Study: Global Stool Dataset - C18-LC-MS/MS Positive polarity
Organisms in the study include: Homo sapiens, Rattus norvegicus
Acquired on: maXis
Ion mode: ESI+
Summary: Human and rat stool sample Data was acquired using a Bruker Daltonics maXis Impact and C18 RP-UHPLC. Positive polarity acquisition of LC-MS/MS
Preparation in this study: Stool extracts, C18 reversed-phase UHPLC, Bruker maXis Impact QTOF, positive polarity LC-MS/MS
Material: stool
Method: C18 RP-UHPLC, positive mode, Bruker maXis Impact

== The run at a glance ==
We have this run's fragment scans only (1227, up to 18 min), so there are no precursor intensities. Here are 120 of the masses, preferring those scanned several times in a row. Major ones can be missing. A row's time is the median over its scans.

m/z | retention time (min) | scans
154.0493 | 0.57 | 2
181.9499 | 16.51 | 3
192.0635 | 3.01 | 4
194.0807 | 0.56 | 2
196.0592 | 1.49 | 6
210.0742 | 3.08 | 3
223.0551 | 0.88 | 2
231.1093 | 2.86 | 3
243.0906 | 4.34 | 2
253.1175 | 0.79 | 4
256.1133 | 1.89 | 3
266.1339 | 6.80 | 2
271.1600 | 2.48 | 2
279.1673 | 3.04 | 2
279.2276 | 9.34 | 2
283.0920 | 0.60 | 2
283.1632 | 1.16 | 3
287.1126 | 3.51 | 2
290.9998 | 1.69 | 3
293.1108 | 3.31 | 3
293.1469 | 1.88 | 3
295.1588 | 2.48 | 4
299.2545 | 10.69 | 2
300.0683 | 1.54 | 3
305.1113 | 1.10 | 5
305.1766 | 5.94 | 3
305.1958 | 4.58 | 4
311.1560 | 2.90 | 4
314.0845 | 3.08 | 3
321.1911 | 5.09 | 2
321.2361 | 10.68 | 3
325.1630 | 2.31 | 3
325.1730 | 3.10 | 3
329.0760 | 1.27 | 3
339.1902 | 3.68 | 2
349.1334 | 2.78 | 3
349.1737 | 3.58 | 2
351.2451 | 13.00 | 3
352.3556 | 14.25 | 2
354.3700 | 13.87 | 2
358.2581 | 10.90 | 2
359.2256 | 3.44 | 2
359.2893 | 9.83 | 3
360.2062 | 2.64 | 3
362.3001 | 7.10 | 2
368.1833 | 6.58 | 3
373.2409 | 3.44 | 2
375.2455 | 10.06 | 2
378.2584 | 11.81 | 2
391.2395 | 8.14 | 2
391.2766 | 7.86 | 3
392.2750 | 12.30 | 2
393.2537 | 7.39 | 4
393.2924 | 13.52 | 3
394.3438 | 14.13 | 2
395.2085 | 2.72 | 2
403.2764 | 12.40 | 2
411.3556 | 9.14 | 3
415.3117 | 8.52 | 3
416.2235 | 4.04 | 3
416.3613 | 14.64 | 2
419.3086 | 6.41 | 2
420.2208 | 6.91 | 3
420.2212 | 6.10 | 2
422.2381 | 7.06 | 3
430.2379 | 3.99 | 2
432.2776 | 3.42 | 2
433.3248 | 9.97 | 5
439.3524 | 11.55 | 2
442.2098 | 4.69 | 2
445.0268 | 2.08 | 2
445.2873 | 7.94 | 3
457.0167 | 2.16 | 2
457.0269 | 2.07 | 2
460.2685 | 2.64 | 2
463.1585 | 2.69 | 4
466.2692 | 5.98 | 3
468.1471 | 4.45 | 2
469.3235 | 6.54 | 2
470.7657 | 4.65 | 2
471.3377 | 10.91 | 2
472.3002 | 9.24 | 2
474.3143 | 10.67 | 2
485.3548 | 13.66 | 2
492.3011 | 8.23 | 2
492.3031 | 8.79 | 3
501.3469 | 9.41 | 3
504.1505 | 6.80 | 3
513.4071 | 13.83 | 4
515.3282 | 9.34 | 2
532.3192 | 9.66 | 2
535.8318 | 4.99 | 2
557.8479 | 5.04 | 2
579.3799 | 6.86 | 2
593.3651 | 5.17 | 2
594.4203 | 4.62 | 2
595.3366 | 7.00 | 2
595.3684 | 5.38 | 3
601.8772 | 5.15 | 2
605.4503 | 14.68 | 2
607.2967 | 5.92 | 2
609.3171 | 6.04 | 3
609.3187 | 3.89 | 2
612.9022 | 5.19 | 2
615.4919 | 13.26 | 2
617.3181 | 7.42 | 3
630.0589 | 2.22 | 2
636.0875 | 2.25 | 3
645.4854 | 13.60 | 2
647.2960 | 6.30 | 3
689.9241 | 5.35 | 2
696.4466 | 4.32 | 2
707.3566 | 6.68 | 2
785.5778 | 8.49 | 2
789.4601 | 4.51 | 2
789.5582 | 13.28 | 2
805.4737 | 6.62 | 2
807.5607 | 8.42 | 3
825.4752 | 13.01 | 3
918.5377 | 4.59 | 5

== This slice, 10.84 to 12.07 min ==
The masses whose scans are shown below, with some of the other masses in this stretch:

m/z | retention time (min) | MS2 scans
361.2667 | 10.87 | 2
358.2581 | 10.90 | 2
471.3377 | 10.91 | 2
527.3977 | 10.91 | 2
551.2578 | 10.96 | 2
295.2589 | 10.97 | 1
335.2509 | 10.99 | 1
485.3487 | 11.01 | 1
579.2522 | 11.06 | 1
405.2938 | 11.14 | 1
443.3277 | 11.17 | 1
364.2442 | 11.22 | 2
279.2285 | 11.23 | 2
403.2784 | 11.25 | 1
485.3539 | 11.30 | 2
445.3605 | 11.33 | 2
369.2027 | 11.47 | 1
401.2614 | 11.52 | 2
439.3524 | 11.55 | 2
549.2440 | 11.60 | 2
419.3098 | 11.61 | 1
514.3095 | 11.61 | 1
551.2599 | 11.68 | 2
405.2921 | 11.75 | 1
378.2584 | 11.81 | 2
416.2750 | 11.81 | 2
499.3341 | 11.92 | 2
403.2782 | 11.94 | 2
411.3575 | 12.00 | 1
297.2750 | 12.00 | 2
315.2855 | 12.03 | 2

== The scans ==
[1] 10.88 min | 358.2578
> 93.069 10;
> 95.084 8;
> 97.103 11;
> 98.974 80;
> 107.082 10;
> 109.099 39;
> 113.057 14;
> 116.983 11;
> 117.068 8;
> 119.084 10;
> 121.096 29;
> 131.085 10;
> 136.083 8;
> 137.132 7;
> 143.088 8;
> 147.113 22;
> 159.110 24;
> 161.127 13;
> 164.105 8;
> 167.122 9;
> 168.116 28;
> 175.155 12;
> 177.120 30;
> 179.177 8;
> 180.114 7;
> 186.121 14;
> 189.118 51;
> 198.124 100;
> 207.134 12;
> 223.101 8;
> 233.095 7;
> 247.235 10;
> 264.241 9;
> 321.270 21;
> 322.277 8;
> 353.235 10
Ion formula probably C19H36NO5+. This spectrum alone may not be enough to confirm it. Much of the strong signal is not assigned to this ion.

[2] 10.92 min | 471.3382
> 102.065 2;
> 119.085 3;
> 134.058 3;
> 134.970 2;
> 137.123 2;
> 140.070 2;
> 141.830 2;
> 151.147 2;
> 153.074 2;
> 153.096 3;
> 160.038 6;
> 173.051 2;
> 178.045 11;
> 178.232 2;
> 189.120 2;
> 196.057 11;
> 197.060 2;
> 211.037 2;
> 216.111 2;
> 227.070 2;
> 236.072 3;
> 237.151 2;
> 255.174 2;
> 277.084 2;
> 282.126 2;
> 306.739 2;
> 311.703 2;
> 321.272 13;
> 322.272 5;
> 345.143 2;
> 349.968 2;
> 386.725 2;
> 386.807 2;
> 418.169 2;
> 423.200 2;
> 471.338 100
Fragments with one fitting formula: 102.065 C3H8N3O+.

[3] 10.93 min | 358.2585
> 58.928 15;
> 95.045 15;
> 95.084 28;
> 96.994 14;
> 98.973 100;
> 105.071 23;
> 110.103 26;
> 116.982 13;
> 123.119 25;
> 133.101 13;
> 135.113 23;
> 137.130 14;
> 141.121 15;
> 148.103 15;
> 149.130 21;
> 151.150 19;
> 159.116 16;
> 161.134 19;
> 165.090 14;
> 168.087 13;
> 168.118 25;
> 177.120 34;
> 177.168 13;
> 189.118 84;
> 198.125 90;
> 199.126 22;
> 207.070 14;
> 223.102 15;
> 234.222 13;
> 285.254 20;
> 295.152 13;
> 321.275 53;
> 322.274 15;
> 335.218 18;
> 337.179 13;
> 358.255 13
Fragments with one fitting formula: 133.101 C10H13+, 105.071 C8H9+.

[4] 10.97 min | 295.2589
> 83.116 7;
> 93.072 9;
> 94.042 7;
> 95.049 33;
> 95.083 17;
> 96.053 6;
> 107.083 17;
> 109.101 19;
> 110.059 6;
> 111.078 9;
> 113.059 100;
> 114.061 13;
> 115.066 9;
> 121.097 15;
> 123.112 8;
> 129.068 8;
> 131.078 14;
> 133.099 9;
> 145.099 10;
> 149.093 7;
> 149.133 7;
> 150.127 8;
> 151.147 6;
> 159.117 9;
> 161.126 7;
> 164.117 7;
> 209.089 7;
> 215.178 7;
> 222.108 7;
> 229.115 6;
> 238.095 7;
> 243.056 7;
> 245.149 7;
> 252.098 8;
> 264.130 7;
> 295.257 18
Unassigned.

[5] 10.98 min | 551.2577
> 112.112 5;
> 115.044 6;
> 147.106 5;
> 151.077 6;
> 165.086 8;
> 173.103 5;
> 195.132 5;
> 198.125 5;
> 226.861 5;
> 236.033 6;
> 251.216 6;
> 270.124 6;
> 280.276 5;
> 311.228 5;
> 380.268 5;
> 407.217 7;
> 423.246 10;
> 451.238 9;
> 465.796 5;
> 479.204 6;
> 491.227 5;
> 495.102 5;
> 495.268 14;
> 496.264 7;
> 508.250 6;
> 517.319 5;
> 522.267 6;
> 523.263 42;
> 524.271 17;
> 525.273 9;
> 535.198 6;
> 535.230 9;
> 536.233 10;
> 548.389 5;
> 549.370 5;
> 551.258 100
Precursor loses CO to 523.263, HNCO to 508.250. Fragments with one fitting formula: 112.112 C7H14N+.

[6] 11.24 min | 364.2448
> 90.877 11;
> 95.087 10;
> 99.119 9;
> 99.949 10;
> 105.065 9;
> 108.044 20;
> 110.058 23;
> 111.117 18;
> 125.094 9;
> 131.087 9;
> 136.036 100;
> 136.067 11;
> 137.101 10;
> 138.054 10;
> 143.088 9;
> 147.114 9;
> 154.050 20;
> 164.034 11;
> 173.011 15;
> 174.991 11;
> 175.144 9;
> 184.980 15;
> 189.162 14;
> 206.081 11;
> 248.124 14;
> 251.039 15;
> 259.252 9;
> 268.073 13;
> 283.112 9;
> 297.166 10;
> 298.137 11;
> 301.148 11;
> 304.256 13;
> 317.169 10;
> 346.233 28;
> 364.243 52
Precursor loses H2O to 346.233. Fragments with one fitting formula: 111.117 C8H15+, 105.065 C3H9N2O2+. Candidate ion formulas, none certain: C19H35NNaO4+, score 0.12.

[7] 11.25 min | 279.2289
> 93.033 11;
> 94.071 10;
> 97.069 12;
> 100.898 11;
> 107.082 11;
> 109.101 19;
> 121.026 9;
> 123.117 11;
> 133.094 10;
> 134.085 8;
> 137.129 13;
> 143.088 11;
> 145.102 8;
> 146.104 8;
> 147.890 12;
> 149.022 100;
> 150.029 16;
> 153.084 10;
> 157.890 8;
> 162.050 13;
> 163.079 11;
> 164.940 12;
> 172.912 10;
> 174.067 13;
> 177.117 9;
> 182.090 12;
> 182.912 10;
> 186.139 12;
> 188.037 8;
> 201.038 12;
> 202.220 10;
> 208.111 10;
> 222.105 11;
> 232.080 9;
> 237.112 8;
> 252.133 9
Composition C18H31O2+; not identified further. A better scan would help confirm this. Much of the strong signal is not assigned to this ion.

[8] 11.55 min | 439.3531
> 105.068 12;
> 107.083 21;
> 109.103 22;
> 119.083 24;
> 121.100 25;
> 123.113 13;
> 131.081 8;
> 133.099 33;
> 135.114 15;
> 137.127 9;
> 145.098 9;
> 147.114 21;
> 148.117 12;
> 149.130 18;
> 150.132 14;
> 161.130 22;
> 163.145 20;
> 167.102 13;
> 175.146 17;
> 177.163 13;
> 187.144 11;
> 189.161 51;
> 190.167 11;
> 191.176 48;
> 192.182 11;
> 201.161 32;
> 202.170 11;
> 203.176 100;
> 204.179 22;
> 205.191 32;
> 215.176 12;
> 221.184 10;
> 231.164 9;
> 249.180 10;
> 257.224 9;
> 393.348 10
Precursor loses CH2O2 to 393.348. Ion formula probably C30H47O2+. A better scan would help confirm this. Much of the strong signal is not assigned to this ion.

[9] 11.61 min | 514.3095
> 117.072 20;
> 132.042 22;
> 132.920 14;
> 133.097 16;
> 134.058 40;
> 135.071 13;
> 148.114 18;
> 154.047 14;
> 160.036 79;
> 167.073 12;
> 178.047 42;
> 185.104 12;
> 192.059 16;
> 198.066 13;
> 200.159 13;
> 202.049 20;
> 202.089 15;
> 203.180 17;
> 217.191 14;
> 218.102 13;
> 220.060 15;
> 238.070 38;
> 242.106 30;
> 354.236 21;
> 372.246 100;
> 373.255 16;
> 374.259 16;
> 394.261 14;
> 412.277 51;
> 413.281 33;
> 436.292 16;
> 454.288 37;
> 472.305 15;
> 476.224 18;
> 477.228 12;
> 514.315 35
Precursor loses C2H4O2 to 454.288.

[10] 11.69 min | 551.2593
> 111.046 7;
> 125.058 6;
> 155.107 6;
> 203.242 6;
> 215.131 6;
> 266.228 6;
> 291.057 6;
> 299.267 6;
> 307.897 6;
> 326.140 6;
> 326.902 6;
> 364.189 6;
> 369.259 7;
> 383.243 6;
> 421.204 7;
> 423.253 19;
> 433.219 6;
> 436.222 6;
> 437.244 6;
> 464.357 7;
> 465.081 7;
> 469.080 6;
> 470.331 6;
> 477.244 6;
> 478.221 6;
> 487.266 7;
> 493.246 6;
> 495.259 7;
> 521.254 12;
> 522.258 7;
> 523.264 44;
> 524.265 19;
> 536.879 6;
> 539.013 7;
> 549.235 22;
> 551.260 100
Precursor loses CO to 523.264. Fragments with one fitting formula: 155.107 C9H15O2+.

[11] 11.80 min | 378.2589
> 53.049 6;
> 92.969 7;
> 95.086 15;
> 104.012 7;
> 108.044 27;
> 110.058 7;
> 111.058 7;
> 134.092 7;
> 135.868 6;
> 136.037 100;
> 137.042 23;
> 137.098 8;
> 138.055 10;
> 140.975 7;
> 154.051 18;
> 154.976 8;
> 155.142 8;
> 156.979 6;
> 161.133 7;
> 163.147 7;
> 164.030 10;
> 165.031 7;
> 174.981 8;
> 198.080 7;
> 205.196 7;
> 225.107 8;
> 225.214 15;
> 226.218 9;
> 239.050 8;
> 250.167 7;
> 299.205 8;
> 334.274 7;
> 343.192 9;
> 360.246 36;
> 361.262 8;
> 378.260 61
Precursor loses H2O to 360.246. Fragments with one fitting formula: 161.133 C12H17+, 95.086 C7H11+.

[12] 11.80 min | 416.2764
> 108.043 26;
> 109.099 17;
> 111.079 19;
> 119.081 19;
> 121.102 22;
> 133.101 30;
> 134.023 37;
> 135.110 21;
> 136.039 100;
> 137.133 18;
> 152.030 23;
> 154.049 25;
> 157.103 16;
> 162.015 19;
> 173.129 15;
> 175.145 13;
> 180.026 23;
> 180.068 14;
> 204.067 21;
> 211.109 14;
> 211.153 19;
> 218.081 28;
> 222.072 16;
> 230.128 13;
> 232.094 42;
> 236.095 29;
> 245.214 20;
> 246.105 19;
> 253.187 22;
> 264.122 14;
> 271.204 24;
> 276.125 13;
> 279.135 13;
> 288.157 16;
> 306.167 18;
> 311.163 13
Ion C25H38NO4+, likely [M+H]+ of C25H37NO4; structure open. (p = 0.79) Likely class: Benzene and substituted derivatives. A better scan would help confirm this.

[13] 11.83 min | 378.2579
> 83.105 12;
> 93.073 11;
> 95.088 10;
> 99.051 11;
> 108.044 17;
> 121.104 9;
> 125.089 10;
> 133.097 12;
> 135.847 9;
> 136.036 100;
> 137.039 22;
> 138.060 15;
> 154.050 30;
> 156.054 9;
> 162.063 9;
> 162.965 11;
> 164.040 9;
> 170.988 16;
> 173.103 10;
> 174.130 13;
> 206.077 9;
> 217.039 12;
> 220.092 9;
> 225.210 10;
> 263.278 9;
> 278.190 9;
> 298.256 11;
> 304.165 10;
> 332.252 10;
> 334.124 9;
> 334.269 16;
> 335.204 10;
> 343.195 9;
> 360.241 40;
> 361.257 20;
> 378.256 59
Precursor loses CO2 to 334.269.

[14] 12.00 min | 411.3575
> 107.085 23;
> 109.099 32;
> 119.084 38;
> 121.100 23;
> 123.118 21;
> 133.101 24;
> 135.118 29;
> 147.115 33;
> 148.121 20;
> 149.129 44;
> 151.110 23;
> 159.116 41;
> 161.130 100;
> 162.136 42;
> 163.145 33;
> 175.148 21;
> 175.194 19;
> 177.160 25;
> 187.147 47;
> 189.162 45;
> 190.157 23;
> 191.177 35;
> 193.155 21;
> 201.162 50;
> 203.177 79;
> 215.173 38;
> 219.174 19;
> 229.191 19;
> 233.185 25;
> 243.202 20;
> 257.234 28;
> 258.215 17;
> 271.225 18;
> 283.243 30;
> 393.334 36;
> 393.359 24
Fragments with one fitting formula: 133.101 C10H13+, 123.118 C9H15+, 107.085 C8H11+.

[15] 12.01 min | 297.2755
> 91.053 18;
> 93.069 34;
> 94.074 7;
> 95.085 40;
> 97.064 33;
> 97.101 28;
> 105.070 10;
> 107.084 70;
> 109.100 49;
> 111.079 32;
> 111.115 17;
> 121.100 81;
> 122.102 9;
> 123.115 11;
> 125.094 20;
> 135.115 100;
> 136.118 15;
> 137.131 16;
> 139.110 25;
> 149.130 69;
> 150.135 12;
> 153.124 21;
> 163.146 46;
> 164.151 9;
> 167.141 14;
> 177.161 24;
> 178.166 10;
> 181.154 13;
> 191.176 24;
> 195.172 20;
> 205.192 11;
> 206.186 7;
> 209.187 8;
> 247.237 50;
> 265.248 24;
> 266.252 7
Precursor loses CH4O to 265.248. Peaks explained: 121.100 C9H13+, 109.100 C8H13+, 107.084 C8H11+. Composition C19H37O2+; not identified further. Much of the strong signal is not assigned to this ion.

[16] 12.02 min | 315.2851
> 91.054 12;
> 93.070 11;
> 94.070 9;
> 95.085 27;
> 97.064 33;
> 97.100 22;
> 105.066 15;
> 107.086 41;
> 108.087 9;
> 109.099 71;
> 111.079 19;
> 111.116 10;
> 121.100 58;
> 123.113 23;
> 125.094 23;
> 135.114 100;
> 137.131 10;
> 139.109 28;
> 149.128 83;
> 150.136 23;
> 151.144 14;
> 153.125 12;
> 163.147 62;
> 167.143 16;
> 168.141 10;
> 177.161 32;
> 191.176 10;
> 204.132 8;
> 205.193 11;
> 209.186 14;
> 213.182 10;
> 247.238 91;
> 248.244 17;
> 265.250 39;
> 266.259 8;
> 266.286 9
Fragments with one fitting formula: 107.086 C8H11+, 97.100 C7H13+, 95.085 C7H11+, 93.070 C7H9+, 91.054 C7H7+.

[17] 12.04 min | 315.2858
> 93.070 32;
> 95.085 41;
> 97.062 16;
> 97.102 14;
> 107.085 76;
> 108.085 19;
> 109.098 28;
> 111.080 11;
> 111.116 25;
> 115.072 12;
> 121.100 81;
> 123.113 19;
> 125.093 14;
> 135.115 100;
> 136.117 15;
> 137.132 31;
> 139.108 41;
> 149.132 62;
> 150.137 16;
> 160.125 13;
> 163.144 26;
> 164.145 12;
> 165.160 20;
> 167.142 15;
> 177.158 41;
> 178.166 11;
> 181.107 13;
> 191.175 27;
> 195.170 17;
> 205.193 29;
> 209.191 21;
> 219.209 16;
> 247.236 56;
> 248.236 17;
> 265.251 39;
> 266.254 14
Assigned product ions: 149.132 C11H17+, 121.100 C9H13+, 107.085 C8H11+, 95.085 C7H11+. Ion C19H39O3+, likely [M+H]+ of C19H38O3; structure open. Much of the strong signal is not assigned to this ion.

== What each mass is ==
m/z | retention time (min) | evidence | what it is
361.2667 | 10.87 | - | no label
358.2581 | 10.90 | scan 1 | tentatively C19H36NO5+ (the spectrum may be mixed)
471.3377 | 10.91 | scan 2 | no label
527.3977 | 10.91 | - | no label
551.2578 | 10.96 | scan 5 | no label
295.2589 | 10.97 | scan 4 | no label
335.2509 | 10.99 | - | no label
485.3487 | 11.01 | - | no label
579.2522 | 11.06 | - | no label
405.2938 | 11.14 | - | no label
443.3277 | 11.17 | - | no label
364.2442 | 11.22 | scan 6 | no label
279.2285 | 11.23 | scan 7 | probably C18H31O2+ (the spectrum may be mixed)
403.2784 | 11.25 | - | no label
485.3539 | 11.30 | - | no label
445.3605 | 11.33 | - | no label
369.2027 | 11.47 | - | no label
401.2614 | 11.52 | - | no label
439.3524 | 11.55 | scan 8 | tentatively C30H47O2+ (the spectrum may be mixed)
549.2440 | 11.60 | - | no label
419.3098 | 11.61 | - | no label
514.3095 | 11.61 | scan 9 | no label
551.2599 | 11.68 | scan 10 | no label
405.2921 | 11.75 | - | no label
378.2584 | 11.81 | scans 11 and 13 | no label
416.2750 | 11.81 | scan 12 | probably C25H37NO4 [M+H]+
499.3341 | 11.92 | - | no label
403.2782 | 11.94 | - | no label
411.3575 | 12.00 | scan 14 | no label
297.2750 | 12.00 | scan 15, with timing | probably [M+H-H2O]+ of the molecule that gives 315.2855 (C19H38O3)
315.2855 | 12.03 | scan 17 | probably C19H38O3 [M+H]+ (the spectrum may be mixed)

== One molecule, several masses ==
- At 12.03 min, 2 masses probably come from one molecule, C19H38O3: 315.2855 [M+H]+ and 297.2750 [M+H-H2O]+.